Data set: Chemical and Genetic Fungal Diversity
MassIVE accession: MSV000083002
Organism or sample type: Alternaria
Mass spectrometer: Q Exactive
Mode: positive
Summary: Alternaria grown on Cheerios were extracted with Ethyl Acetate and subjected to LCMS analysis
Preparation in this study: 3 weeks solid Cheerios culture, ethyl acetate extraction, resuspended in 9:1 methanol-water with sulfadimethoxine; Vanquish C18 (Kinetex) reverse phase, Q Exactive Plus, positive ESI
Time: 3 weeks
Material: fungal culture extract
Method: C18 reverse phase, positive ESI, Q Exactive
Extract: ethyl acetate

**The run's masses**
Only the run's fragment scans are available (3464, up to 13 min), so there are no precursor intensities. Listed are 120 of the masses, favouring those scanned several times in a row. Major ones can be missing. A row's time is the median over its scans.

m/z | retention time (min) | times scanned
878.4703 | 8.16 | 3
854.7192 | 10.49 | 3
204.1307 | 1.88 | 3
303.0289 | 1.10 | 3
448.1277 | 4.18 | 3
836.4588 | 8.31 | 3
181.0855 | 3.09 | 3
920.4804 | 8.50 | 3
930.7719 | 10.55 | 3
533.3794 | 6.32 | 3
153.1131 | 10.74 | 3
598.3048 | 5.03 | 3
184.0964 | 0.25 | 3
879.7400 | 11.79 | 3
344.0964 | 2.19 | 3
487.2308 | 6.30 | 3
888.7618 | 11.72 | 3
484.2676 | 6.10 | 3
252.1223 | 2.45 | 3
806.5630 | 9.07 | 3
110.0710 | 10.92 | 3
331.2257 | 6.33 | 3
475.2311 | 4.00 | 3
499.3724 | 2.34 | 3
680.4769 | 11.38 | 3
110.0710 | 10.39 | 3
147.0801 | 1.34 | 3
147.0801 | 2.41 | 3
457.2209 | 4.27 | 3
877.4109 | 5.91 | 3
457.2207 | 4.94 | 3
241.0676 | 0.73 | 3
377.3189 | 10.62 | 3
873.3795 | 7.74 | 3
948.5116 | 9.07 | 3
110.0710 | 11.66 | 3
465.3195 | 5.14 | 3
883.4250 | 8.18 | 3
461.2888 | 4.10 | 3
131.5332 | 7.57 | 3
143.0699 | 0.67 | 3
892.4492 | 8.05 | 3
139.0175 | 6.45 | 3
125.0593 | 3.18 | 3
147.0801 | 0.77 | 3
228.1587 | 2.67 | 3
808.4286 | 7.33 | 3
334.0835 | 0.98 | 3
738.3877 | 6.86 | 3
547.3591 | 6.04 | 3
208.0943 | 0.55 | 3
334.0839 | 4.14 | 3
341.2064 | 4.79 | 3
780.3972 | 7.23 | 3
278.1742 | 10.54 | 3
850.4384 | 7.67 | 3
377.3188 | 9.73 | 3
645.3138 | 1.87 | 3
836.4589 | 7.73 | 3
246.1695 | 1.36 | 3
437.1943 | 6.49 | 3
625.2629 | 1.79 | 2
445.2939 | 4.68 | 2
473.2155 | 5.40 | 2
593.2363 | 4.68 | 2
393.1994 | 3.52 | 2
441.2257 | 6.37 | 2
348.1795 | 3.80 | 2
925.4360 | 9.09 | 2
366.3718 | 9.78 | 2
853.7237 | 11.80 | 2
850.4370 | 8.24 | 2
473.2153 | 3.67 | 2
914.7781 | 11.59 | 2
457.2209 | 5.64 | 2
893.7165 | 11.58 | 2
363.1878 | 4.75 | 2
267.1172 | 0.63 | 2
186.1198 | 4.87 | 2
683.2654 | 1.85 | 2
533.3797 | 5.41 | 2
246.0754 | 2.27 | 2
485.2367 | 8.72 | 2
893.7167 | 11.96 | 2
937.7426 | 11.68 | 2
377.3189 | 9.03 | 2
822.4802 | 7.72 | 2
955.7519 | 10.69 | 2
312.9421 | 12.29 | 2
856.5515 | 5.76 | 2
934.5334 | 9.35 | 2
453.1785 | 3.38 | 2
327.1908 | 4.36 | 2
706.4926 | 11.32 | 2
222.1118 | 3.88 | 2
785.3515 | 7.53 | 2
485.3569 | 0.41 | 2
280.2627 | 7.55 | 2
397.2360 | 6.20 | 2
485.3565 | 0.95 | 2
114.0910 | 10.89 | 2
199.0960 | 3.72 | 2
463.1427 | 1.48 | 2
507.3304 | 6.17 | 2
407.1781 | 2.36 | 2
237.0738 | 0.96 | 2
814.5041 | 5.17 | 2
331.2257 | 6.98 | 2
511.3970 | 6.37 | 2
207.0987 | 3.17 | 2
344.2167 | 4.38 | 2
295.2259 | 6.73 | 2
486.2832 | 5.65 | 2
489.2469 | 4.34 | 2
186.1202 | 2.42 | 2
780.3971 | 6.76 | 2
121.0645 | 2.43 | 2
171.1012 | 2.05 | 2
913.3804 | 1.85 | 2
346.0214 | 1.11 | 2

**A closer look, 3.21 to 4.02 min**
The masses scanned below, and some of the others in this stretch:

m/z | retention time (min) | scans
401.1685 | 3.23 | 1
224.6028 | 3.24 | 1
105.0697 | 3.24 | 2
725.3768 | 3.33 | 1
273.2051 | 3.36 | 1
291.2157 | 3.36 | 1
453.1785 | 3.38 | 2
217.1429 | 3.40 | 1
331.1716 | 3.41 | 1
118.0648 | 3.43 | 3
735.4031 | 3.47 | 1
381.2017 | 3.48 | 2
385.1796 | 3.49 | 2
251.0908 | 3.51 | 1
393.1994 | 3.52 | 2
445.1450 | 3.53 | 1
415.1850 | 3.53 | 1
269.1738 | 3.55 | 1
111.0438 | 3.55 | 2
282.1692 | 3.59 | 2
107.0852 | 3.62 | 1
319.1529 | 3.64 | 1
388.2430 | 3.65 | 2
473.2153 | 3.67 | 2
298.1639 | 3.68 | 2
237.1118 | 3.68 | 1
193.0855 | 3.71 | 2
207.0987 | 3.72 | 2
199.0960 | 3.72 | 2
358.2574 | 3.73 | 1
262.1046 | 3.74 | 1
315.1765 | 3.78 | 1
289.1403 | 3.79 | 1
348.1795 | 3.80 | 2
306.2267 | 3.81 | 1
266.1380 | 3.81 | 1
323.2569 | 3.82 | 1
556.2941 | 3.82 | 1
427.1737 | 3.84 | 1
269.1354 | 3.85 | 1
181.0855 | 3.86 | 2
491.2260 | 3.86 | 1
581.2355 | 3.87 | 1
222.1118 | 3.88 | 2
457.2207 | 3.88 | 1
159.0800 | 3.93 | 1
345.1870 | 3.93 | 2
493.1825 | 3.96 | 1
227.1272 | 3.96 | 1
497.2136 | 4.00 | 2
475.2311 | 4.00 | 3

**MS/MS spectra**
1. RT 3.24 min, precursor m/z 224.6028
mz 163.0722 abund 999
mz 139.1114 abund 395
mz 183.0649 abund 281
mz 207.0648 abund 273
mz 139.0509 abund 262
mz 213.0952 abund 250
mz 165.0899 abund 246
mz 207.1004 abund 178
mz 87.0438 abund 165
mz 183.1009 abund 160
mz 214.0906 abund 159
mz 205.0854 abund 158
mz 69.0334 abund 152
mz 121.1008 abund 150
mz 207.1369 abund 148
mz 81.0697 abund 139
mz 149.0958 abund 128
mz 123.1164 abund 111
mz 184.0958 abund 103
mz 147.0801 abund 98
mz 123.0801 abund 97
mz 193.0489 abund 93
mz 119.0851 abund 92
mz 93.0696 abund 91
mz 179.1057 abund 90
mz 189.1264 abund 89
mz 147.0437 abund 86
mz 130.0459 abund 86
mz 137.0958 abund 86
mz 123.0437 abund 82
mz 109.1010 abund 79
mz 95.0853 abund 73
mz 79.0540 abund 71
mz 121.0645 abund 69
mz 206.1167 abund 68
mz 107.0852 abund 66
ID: Unassigned.

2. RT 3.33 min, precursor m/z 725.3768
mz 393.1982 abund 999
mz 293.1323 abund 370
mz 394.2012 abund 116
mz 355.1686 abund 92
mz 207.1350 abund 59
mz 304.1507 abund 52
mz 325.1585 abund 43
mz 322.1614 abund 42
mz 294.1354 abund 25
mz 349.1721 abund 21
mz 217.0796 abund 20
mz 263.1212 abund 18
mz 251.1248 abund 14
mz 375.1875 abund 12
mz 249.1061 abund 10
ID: Not annotated.

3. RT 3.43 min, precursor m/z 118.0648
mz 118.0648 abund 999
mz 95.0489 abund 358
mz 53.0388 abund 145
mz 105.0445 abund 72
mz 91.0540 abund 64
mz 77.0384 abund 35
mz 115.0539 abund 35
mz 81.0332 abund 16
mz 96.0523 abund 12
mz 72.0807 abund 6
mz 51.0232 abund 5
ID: Ion formula probably C8H8N+.

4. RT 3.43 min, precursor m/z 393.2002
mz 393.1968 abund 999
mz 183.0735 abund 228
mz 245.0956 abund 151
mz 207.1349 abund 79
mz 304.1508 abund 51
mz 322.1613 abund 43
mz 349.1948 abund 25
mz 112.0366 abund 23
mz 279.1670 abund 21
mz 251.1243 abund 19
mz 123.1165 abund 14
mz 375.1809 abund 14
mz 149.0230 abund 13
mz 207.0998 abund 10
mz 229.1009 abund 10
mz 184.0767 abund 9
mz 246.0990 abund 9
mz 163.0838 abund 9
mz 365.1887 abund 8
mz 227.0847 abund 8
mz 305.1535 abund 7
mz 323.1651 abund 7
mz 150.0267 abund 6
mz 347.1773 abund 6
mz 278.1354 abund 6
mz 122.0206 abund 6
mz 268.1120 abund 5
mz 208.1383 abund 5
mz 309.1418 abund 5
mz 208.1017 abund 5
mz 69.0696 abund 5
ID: Ion formula probably C18H30N2NaO6+. This scan alone may not settle the call.
Annotated peaks:
  112.0366 = C3H7NNaO2+
  123.1165 = C9H15+
  149.0230 = C8H5O3+
  183.0735 = C6H12N2NaO3+
  207.1349 = C11H20NaO2+
  251.1243 = C12H20NaO4+
  279.1670 = C13H24N2NaO3+
  304.1508 = C15H23NNaO4+ (loss of C3H7NO2)
  322.1613 = C15H25NNaO5+ (loss of C3H5NO)
  393.1968 = C18H30N2NaO6+ (precursor)

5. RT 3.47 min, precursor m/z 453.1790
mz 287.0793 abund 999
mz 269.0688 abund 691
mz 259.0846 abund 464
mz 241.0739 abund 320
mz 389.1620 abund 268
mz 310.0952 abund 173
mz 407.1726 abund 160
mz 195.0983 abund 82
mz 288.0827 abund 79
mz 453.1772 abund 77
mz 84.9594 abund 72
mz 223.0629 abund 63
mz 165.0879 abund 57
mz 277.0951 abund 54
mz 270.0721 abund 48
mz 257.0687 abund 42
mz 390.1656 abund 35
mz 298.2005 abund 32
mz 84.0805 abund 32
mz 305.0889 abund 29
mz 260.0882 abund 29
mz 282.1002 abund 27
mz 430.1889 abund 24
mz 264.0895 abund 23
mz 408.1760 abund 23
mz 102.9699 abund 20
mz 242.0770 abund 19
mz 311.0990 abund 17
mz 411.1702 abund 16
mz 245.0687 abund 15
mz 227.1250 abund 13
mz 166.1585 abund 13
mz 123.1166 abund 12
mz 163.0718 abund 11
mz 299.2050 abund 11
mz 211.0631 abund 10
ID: Losses from the precursor: CH2O2 to 407.1726, CH2O2 + H2O to 389.1620.

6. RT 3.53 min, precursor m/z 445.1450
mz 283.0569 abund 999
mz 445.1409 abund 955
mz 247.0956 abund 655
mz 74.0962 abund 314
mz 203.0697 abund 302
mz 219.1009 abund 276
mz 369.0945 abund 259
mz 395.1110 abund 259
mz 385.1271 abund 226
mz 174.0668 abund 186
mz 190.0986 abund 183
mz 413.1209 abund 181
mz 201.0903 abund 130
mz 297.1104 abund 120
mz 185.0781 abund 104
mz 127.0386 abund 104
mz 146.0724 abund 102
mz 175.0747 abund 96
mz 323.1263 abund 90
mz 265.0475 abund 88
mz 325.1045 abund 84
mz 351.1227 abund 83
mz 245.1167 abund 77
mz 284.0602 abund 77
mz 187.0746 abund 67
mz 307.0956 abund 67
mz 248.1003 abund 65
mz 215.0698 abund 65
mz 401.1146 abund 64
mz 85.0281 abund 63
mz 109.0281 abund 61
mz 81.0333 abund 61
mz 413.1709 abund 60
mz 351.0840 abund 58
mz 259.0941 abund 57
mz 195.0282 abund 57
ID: Small ions: 127.0386 C6H7O3+, 109.0281 C6H5O2+, 85.0281 C4H5O2+, 81.0333 C5H5O+, 74.0962 C4H12N+.

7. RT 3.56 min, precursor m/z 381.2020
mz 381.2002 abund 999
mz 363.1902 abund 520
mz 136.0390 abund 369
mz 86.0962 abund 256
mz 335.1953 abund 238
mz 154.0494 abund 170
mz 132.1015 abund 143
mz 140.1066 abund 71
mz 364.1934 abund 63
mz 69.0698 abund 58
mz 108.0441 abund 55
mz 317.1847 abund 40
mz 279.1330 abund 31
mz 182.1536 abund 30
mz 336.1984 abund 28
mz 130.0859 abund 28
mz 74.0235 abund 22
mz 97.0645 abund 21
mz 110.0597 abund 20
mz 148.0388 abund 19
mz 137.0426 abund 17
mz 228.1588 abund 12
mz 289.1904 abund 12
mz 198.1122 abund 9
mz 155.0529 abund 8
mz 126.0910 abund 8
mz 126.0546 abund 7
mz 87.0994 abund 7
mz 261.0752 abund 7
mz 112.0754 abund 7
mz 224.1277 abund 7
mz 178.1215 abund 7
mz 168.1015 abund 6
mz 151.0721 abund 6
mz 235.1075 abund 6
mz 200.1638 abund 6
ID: Candidate ion formulas, none certain: C19H29N2O6+, score 0.75. Top candidate: [M+H]+ of C19H28N2O6. If C19H29N2O6+: fragment formulas: 363.1902 C19H27N2O5+, 335.1953 C18H27N2O4+, 317.1847 C18H25N2O3+, 279.1330 C14H19N2O4+, 182.1536 C11H20NO+, 154.0494 C7H8NO3+, 140.1066 C8H14NO+, 136.0390 C7H6NO2+, 132.1015 C6H14NO2+, 130.0859 C6H12NO2+, 108.0441 C6H6NO+, 97.0645 C6H9O+, 86.0962 C5H12N+, 74.0235 C2H4NO2+, 69.0698 C5H9+.

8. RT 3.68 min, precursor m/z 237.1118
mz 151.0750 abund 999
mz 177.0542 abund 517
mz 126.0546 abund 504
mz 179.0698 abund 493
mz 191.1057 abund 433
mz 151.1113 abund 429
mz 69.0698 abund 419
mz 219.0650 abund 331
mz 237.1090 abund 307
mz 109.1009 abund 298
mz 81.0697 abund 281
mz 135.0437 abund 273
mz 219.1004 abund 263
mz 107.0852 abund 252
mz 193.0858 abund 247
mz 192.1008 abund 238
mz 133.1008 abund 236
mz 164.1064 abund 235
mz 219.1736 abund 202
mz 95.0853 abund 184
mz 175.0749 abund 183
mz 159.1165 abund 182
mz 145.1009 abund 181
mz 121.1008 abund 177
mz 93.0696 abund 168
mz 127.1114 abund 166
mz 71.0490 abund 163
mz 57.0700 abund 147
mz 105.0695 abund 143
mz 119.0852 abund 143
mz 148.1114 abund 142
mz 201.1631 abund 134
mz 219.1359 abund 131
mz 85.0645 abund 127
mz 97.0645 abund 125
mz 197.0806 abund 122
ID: C13H17O4+; most likely C13H16O4 as [M+H]+. No structure assigned.
Annotated peaks:
  57.0700 = C4H9+
  69.0698 = C5H9+
  71.0490 = C4H7O+
  81.0697 = C6H9+
  85.0645 = C5H9O+
  93.0696 = C7H9+
  95.0853 = C7H11+
  97.0645 = C6H9O+
  105.0695 = C8H9+
  107.0852 = C8H11+
  109.1009 = C8H13+
  119.0852 = C9H11+
  121.1008 = C9H13+
  133.1008 = C10H13+
  135.0437 = C8H7O2+
  145.1009 = C11H13+ (loss of C2H4O4)
  151.0750 = C9H11O2+ (loss of C4H6O2)
  151.1113 = C10H15O+ (loss of C3H2O3)
  159.1165 = C12H15+ (loss of CH2O4)
  175.0749 = C11H11O2+ (loss of C2H6O2)
  177.0542 = C10H9O3+ (loss of C3H8O)
  179.0698 = C10H11O3+ (loss of C3H6O)
  191.1057 = C12H15O2+ (loss of CH2O2)
  193.0858 = C11H13O3+ (loss of C2H4O)
  197.0806 = C10H13O4+ (loss of C3H4)
  219.1004 = C13H15O3+ (loss of H2O)
  237.1090 = C13H17O4+ (precursor)

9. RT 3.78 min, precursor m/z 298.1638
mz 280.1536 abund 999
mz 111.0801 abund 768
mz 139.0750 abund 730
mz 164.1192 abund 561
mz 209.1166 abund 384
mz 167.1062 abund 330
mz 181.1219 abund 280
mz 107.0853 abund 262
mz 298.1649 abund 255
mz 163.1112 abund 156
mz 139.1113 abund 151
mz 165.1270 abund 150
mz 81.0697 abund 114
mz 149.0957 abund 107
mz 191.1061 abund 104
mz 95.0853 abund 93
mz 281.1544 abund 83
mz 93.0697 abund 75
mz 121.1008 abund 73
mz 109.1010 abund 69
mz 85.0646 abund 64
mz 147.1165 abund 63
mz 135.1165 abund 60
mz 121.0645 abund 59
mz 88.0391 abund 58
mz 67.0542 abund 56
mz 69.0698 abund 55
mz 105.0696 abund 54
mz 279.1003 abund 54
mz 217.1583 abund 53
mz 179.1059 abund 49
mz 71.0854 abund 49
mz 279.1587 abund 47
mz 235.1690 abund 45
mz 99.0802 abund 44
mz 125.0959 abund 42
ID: Ion formula probably C15H24NO5+.
Annotated peaks:
  67.0542 = C5H7+
  69.0698 = C5H9+
  71.0854 = C5H11+
  81.0697 = C6H9+
  85.0646 = C5H9O+
  88.0391 = C3H6NO2+
  93.0697 = C7H9+
  95.0853 = C7H11+
  99.0802 = C6H11O+
  105.0696 = C8H9+
  107.0853 = C8H11+
  109.1010 = C8H13+
  111.0801 = C7H11O+
  121.0645 = C8H9O+
  121.1008 = C9H13+
  125.0959 = C8H13O+
  135.1165 = C10H15+
  139.0750 = C8H11O2+
  139.1113 = C9H15O+
  147.1165 = C11H15+
  149.0957 = C10H13O+
  163.1112 = C11H15O+
  164.1192 = C11H16O+•
  165.1270 = C11H17O+
  167.1062 = C10H15O2+
  179.1059 = C11H15O2+
  181.1219 = C11H17O2+
  191.1061 = C12H15O2+
  209.1166 = C12H17O3+ (loss of C3H7NO2)
  280.1536 = C15H22NO4+ (loss of H2O)
  298.1649 = C15H24NO5+ (precursor)

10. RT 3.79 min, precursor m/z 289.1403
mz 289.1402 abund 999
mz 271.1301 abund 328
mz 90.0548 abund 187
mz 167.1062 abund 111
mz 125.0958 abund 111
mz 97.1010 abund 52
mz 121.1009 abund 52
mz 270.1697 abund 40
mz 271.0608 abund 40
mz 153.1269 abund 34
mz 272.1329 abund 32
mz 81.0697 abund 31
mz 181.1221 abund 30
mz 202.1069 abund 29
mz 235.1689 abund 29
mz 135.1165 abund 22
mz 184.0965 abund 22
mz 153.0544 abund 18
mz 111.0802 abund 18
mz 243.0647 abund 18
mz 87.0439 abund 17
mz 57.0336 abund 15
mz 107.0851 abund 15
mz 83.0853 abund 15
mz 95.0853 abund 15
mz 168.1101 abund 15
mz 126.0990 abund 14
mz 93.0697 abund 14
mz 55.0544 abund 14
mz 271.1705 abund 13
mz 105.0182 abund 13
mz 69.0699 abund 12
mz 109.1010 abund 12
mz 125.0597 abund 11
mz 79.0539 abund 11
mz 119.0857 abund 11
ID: C15H22NaO4+; most likely C15H22O4 as [M+Na]+. No structure assigned.
Annotated peaks:
  55.0544 = C4H7+
  57.0336 = C3H5O+
  81.0697 = C6H9+
  83.0853 = C6H11+
  87.0439 = C4H7O2+
  93.0697 = C7H9+
  95.0853 = C7H11+
  97.1010 = C7H13+
  105.0182 = C3H5O4+
  107.0851 = C8H11+
  111.0802 = C7H11O+
  121.1009 = C9H13+
  125.0958 = C8H13O+
  135.1165 = C10H15+
  153.0544 = C8H9O3+
  153.1269 = C10H17O+
  167.1062 = C10H15O2+
  181.1221 = C11H17O2+
  271.1301 = C15H20NaO3+ (loss of H2O)
  289.1402 = C15H22NaO4+ (precursor)

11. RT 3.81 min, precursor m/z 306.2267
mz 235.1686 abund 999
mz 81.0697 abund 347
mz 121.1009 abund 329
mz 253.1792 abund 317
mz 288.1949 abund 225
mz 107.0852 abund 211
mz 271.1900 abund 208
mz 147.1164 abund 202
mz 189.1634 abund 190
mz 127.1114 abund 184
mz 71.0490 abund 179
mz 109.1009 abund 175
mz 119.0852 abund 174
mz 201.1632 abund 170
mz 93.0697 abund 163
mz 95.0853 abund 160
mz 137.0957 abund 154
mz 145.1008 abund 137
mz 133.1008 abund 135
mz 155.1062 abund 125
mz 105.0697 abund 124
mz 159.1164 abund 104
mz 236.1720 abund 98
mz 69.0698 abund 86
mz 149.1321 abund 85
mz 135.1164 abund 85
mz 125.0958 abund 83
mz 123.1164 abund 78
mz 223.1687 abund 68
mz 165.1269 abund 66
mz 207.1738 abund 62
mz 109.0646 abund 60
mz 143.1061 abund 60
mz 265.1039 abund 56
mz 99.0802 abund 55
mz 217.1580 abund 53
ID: C15H32NO5+; most likely C15H28O5 as [M+NH4]+. No structure assigned.
Annotated peaks:
  69.0698 = C5H9+
  71.0490 = C4H7O+
  81.0697 = C6H9+
  93.0697 = C7H9+
  95.0853 = C7H11+
  99.0802 = C6H11O+
  105.0697 = C8H9+
  107.0852 = C8H11+
  109.0646 = C7H9O+
  109.1009 = C8H13+
  119.0852 = C9H11+
  121.1009 = C9H13+
  123.1164 = C9H15+
  125.0958 = C8H13O+
  127.1114 = C8H15O+
  133.1008 = C10H13+
  135.1164 = C10H15+
  137.0957 = C9H13O+
  143.1061 = C8H15O2+
  145.1008 = C11H13+
  147.1164 = C11H15+
  149.1321 = C11H17+
  155.1062 = C9H15O2+
  159.1164 = C12H15+
  165.1269 = C11H17O+
  189.1634 = C14H21+
  207.1738 = C14H23O+
  217.1580 = C15H21O+
  223.1687 = C14H23O2+
  235.1686 = C15H23O2+
  253.1792 = C15H25O3+ (loss of 2 H2O + NH3)
  271.1900 = C15H27O4+ (loss of H2O + NH3)

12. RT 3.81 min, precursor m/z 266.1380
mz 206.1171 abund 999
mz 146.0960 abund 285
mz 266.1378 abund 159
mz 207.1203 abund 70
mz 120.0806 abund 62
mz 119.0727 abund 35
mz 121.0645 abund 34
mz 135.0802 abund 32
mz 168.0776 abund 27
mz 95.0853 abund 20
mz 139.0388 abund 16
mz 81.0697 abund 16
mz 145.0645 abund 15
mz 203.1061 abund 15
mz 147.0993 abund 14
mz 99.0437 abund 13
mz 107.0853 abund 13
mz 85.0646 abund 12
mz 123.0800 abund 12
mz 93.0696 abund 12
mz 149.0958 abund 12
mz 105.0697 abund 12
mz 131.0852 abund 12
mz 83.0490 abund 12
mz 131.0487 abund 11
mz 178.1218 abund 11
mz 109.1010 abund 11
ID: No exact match. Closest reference: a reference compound, CC(Cc1ccccc1)NC(CC(=O)O)C(=O)O ([M+H]+ 252.1230), shifted by +14.0157 (+CH2). Ion C14H20NO4+, neutral C14H19NO4. The scaffold is a hypothesis.
Annotated peaks:
  105.0697 = C8H9+
  120.0806 = C8H10N+
  121.0645 = C8H9O+
  131.0852 = C10H11+
  135.0802 = C9H11O+
  146.0960 = C10H12N+
  178.1218 = C11H16NO+ (loss of C3H4O3)
  206.1171 = C12H16NO2+ (loss of C2H4O2)
  266.1378 = C14H20NO4+ (precursor)

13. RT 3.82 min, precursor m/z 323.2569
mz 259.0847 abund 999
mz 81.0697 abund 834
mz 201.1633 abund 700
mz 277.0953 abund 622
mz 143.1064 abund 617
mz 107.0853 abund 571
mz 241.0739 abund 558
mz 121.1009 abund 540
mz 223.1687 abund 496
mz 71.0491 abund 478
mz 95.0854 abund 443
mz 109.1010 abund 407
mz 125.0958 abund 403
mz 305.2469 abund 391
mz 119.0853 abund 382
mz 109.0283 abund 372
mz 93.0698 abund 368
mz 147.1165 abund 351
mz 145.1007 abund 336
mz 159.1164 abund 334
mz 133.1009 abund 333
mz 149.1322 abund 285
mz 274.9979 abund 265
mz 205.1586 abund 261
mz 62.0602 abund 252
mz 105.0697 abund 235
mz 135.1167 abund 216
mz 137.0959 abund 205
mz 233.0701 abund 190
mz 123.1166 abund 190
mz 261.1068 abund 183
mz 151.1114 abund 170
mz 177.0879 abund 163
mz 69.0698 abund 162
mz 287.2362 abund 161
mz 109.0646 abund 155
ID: C20H35O3+; most likely C20H34O3 as [M+H]+. No structure assigned.
Annotated peaks:
  69.0698 = C5H9+
  71.0491 = C4H7O+
  81.0697 = C6H9+
  93.0698 = C7H9+
  95.0854 = C7H11+
  105.0697 = C8H9+
  107.0853 = C8H11+
  109.0283 = C6H5O2+
  109.0646 = C7H9O+
  109.1010 = C8H13+
  119.0853 = C9H11+
  121.1009 = C9H13+
  123.1166 = C9H15+
  125.0958 = C8H13O+
  133.1009 = C10H13+
  135.1167 = C10H15+
  137.0959 = C9H13O+
  143.1064 = C8H15O2+
  145.1007 = C11H13+
  147.1165 = C11H15+
  149.1322 = C11H17+
  151.1114 = C10H15O+
  159.1164 = C12H15+
  205.1586 = C14H21O+
  223.1687 = C14H23O2+
  287.2362 = C20H31O+ (loss of 2 H2O)
  305.2469 = C20H33O2+ (loss of H2O)

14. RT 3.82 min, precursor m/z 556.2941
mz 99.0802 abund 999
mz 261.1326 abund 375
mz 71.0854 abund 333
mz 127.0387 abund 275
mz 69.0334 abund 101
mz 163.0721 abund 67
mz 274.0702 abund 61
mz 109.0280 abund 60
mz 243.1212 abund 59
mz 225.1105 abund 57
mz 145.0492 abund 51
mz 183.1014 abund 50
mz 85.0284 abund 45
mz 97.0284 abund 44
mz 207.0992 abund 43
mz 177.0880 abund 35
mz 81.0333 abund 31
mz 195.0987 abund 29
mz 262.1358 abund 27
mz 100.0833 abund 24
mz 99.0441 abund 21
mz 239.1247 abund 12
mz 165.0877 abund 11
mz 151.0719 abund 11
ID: C24H46NO13+; most likely C24H42O13 as [M+NH4]+. No structure assigned. Likely class: Saccharolipids.
Annotated peaks:
  69.0334 = C4H5O+
  71.0854 = C5H11+
  85.0284 = C4H5O2+
  97.0284 = C5H5O2+
  99.0802 = C6H11O+
  109.0280 = C6H5O2+
  127.0387 = C6H7O3+
  145.0492 = C6H9O4+
  183.1014 = C10H15O3+
  243.1212 = C12H19O5+
  261.1326 = C12H21O6+
  274.0702 = C14H12NO5+
Possible structures for C24H42O13 [M+NH4]+ (probability):
  8% CCC(C)CC(=O)OC1C(CO)OC(OC2(CO)OC(CO)C(O)C2O)C(OC(=O)CC(C)CC)C1O
  4% CCCCCC(=O)OC1C(O)OC(COC2OC(CO)C(OC(=O)CCCCC)C(O)C2O)C(O)C1O
  4% CCCCCC(=O)OCC1OC(OC2OC(COC(=O)CCCCC)C(O)C(O)C2O)C(O)C(O)C1O
  3% CCCCCC(=O)OC1C(O)C(O)OC(COC2OC(CO)C(O)C(OC(=O)CCCCC)C2O)C1O
  81% none of these

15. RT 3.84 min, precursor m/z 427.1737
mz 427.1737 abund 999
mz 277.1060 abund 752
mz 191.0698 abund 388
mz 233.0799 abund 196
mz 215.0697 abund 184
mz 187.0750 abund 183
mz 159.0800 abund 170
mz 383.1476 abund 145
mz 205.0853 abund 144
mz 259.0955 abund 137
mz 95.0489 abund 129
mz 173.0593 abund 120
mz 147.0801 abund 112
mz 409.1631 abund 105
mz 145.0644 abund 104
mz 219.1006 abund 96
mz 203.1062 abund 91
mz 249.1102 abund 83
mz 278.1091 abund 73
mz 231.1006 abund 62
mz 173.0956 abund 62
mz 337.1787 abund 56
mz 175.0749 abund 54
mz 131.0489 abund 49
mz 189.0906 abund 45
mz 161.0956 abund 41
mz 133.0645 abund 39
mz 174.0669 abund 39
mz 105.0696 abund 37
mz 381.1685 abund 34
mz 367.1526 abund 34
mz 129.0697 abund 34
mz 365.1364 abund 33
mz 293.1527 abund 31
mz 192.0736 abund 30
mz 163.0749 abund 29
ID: Ion formula C24H27O7+; adduct and structure open.
Annotated peaks:
  95.0489 = C6H7O+
  105.0696 = C8H9+
  129.0697 = C10H9+
  131.0489 = C9H7O+
  133.0645 = C9H9O+
  145.0644 = C10H9O+
  147.0801 = C10H11O+
  159.0800 = C11H11O+
  161.0956 = C11H13O+
  173.0593 = C11H9O2+
  173.0956 = C12H13O+
  175.0749 = C11H11O2+
  187.0750 = C12H11O2+
  189.0906 = C12H13O2+
  191.0698 = C11H11O3+
  203.1062 = C13H15O2+
  205.0853 = C12H13O3+
  215.0697 = C13H11O3+
  219.1006 = C13H15O3+
  231.1006 = C14H15O3+
  233.0799 = C13H13O4+
  259.0955 = C15H15O4+
  277.1060 = C15H17O5+
  293.1527 = C20H21O2+
  337.1787 = C22H25O3+ (loss of C2H2O4)
  365.1364 = C22H21O5+ (loss of C2H6O2)
  367.1526 = C22H23O5+ (loss of C2H4O2)
  381.1685 = C23H25O5+ (loss of CH2O2)
  383.1476 = C22H23O6+ (loss of C2H4O)
  409.1631 = C24H25O6+ (loss of H2O)
  427.1737 = C24H27O7+ (precursor)

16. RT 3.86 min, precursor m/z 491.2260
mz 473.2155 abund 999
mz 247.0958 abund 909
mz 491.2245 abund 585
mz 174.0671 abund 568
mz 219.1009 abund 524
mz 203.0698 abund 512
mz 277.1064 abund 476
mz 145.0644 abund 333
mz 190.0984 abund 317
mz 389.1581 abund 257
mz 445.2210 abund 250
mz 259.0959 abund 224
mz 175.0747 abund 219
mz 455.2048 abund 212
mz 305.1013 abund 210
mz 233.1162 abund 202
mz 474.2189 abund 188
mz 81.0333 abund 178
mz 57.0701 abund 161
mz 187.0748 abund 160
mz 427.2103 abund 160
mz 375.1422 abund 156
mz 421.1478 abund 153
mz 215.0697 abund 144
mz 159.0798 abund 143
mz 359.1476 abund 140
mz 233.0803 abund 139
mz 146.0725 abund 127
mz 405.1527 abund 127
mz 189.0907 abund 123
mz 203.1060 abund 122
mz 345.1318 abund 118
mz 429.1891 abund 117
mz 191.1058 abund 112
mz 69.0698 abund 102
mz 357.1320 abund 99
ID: Ion formula C26H35O9+; adduct and structure open.
Annotated peaks:
  57.0701 = C4H9+
  69.0698 = C5H9+
  81.0333 = C5H5O+
  145.0644 = C10H9O+
  146.0725 = C10H10O+•
  159.0798 = C11H11O+
  174.0671 = C11H10O2+•
  175.0747 = C11H11O2+
  187.0748 = C12H11O2+
  189.0907 = C12H13O2+
  190.0984 = C12H14O2+•
  191.1058 = C12H15O2+
  203.0698 = C12H11O3+
  203.1060 = C13H15O2+
  215.0697 = C13H11O3+
  219.1009 = C13H15O3+
  233.0803 = C13H13O4+
  233.1162 = C14H17O3+
  247.0958 = C14H15O4+
  259.0959 = C15H15O4+
  277.1064 = C15H17O5+
  305.1013 = C16H17O6+
  345.1318 = C19H21O6+
  357.1320 = C20H21O6+
  359.1476 = C20H23O6+
  375.1422 = C20H23O7+
  389.1581 = C21H25O7+
  405.1527 = C21H25O8+ (loss of C5H10O)
  421.1478 = C21H25O9+ (loss of C5H10)
  427.2103 = C25H31O6+ (loss of CH2O2 + H2O)
  429.1891 = C24H29O7+ (loss of C2H6O2)
  445.2210 = C25H33O7+ (loss of CH2O2)
  455.2048 = C26H31O7+ (loss of 2 H2O)
  473.2155 = C26H33O8+ (loss of H2O)
  491.2245 = C26H35O9+ (precursor)

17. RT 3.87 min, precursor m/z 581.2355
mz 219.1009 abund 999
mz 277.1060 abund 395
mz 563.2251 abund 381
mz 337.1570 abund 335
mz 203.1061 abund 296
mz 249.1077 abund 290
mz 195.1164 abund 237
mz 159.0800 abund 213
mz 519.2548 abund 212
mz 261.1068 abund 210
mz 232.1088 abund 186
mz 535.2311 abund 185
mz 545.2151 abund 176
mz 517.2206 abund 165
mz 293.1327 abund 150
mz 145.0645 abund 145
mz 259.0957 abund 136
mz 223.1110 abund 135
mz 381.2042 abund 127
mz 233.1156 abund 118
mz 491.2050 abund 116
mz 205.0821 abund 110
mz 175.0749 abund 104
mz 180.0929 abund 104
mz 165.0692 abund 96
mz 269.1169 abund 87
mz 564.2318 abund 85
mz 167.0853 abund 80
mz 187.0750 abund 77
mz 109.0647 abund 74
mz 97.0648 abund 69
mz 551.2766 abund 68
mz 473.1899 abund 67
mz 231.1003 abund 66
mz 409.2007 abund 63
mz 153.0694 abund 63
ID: Ion formula probably C32H37O10+.
Annotated peaks:
  97.0648 = C6H9O+
  109.0647 = C7H9O+
  145.0645 = C10H9O+
  153.0694 = C12H9+
  159.0800 = C11H11O+
  165.0692 = C13H9+
  167.0853 = C13H11+
  175.0749 = C11H11O2+
  180.0929 = C14H12+•
  187.0750 = C12H11O2+
  195.1164 = C15H15+
  203.1061 = C13H15O2+
  219.1009 = C13H15O3+
  223.1110 = C16H15O+
  231.1003 = C14H15O3+
  232.1088 = C14H16O3+•
  233.1156 = C14H17O3+
  259.0957 = C15H15O4+
  269.1169 = C17H17O3+
  277.1060 = C15H17O5+
  293.1327 = C23H17+
  337.1570 = C25H21O+
  381.2042 = C24H29O4+
  409.2007 = C25H29O5+
  491.2050 = C29H31O7+ (loss of C3H6O3)
  517.2206 = C31H33O7+ (loss of CH2O2 + H2O)
  535.2311 = C31H35O8+ (loss of CH2O2)
  545.2151 = C32H33O8+ (loss of 2 H2O)
  563.2251 = C32H35O9+ (loss of H2O)

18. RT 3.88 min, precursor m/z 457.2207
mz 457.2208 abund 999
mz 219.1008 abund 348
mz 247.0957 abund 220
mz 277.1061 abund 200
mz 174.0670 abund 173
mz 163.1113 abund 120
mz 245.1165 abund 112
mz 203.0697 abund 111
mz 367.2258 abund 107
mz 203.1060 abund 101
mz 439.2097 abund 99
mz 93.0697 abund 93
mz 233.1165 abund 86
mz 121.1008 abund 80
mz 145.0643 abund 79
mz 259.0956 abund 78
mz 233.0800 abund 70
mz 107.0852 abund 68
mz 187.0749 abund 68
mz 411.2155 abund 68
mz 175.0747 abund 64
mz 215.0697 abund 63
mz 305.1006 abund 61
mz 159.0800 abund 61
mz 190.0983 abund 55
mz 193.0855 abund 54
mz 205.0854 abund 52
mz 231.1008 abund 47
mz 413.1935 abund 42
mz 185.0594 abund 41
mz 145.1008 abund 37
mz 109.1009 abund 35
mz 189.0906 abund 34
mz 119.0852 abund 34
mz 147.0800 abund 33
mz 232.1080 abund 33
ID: Ion formula C26H33O7+; adduct and structure open.
Annotated peaks:
  93.0697 = C7H9+
  107.0852 = C8H11+
  109.1009 = C8H13+
  119.0852 = C9H11+
  121.1008 = C9H13+
  145.0643 = C10H9O+
  145.1008 = C11H13+
  147.0800 = C10H11O+
  159.0800 = C11H11O+
  163.1113 = C11H15O+
  174.0670 = C11H10O2+•
  175.0747 = C11H11O2+
  185.0594 = C12H9O2+
  187.0749 = C12H11O2+
  189.0906 = C12H13O2+
  190.0983 = C12H14O2+•
  193.0855 = C11H13O3+
  203.0697 = C12H11O3+
  203.1060 = C13H15O2+
  205.0854 = C12H13O3+
  215.0697 = C13H11O3+
  219.1008 = C13H15O3+
  231.1008 = C14H15O3+
  233.0800 = C13H13O4+
  233.1165 = C14H17O3+
  245.1165 = C15H17O3+
  247.0957 = C14H15O4+
  259.0956 = C15H15O4+
  277.1061 = C15H17O5+
  305.1006 = C16H17O6+
  367.2258 = C24H31O3+ (loss of C2H2O4)
  411.2155 = C25H31O5+ (loss of CH2O2)
  413.1935 = C24H29O6+ (loss of C2H4O)
  439.2097 = C26H31O6+ (loss of H2O)
  457.2208 = C26H33O7+ (precursor)

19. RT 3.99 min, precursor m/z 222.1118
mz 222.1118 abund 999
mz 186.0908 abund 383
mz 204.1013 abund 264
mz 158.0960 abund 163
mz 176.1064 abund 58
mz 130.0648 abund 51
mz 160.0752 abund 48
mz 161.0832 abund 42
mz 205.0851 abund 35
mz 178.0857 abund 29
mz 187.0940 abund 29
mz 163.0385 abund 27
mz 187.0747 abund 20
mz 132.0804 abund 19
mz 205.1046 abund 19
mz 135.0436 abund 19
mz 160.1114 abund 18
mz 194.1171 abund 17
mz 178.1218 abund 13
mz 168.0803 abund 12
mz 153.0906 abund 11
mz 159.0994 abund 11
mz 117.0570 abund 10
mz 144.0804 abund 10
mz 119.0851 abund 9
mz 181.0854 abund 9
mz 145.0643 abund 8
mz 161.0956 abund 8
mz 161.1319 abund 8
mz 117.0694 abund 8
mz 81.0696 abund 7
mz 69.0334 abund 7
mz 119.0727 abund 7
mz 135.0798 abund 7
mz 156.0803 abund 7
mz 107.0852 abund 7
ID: C12H16NO3+; most likely C12H15NO3 as [M+H]+. No structure assigned.
Annotated peaks:
  130.0648 = C9H8N+ (loss of C3H8O3)
  132.0804 = C9H10N+ (loss of C3H6O3)
  135.0436 = C8H7O2+ (loss of C4H9NO)
  158.0960 = C11H12N+ (loss of CH2O2 + H2O)
  160.0752 = C10H10NO+ (loss of C2H6O2)
  160.1114 = C11H14N+ (loss of CH2O3)
  161.0832 = C10H11NO+•
  163.0385 = C9H7O3+ (loss of C3H9N)
  176.1064 = C11H14NO+ (loss of CH2O2)
  178.0857 = C10H12NO2+ (loss of C2H4O)
  186.0908 = C12H12NO+ (loss of 2 H2O)
  187.0747 = C12H11O2+ (loss of H2O + NH3)
  194.1171 = C11H16NO2+ (loss of CO)
  204.1013 = C12H14NO2+ (loss of H2O)
  205.0851 = C12H13O3+ (loss of NH3)
  222.1118 = C12H16NO3+ (precursor)

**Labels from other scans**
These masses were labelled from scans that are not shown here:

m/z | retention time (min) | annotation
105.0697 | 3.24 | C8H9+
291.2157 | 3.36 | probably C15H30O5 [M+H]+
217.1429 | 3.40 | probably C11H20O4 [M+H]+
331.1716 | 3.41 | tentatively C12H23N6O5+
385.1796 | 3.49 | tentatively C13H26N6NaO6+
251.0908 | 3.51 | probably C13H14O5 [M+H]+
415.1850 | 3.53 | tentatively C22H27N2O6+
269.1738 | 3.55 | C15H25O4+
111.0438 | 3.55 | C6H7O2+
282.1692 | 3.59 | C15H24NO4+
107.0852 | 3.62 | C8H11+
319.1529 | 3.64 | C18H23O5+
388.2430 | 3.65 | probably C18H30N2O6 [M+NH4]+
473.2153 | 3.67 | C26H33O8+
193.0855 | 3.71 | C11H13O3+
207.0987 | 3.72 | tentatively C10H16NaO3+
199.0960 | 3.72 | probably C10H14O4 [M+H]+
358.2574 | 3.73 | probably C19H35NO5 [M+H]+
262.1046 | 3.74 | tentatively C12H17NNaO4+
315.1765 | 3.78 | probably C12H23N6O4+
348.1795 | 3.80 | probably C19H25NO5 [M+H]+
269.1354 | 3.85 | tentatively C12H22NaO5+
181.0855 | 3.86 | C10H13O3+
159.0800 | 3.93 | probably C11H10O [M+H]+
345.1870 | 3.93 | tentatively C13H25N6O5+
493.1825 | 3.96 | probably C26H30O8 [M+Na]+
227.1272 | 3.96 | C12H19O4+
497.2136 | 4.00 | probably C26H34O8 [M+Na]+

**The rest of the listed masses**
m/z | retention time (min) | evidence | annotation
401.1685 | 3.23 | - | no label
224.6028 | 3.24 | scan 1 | no label
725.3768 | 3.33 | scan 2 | no label
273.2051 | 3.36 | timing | probably [M+H-H2O]+ of the molecule that gives 291.2157 (C15H30O5)
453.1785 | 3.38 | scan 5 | no label
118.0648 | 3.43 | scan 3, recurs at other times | tentatively C8H8N+ (perhaps background, or a peak's tail)
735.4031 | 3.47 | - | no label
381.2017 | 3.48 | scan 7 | no label
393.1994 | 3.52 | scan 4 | tentatively C18H30N2NaO6+
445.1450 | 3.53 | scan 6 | no label
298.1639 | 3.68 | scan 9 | tentatively C15H24NO5+
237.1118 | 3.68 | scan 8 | probably C13H16O4 [M+H]+
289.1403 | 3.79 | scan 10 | probably C15H22O4 [M+Na]+
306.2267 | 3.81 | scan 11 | probably C15H28O5 [M+NH4]+
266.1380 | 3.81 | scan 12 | probably C14H19NO4 [M+H]+
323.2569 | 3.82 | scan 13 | probably C20H34O3 [M+H]+
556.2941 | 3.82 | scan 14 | probably C24H42O13 [M+NH4]+
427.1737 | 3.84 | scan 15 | C24H27O7+
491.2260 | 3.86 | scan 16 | C26H35O9+
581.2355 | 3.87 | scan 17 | tentatively C32H37O10+
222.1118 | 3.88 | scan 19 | probably C12H15NO3 [M+H]+
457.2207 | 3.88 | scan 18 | C26H33O7+
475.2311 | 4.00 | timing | probably [M+H]+ of the molecule that gives 497.2136 (C26H34O8)

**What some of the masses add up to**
- At 3.36 min, 2 masses probably come from one molecule, C15H30O5: 291.2157 [M+H]+ and 273.2051 [M+H-H2O]+.
- At 4.00 min, 2 masses probably come from one molecule, C26H34O8: 497.2136 [M+Na]+ and 475.2311 [M+H]+.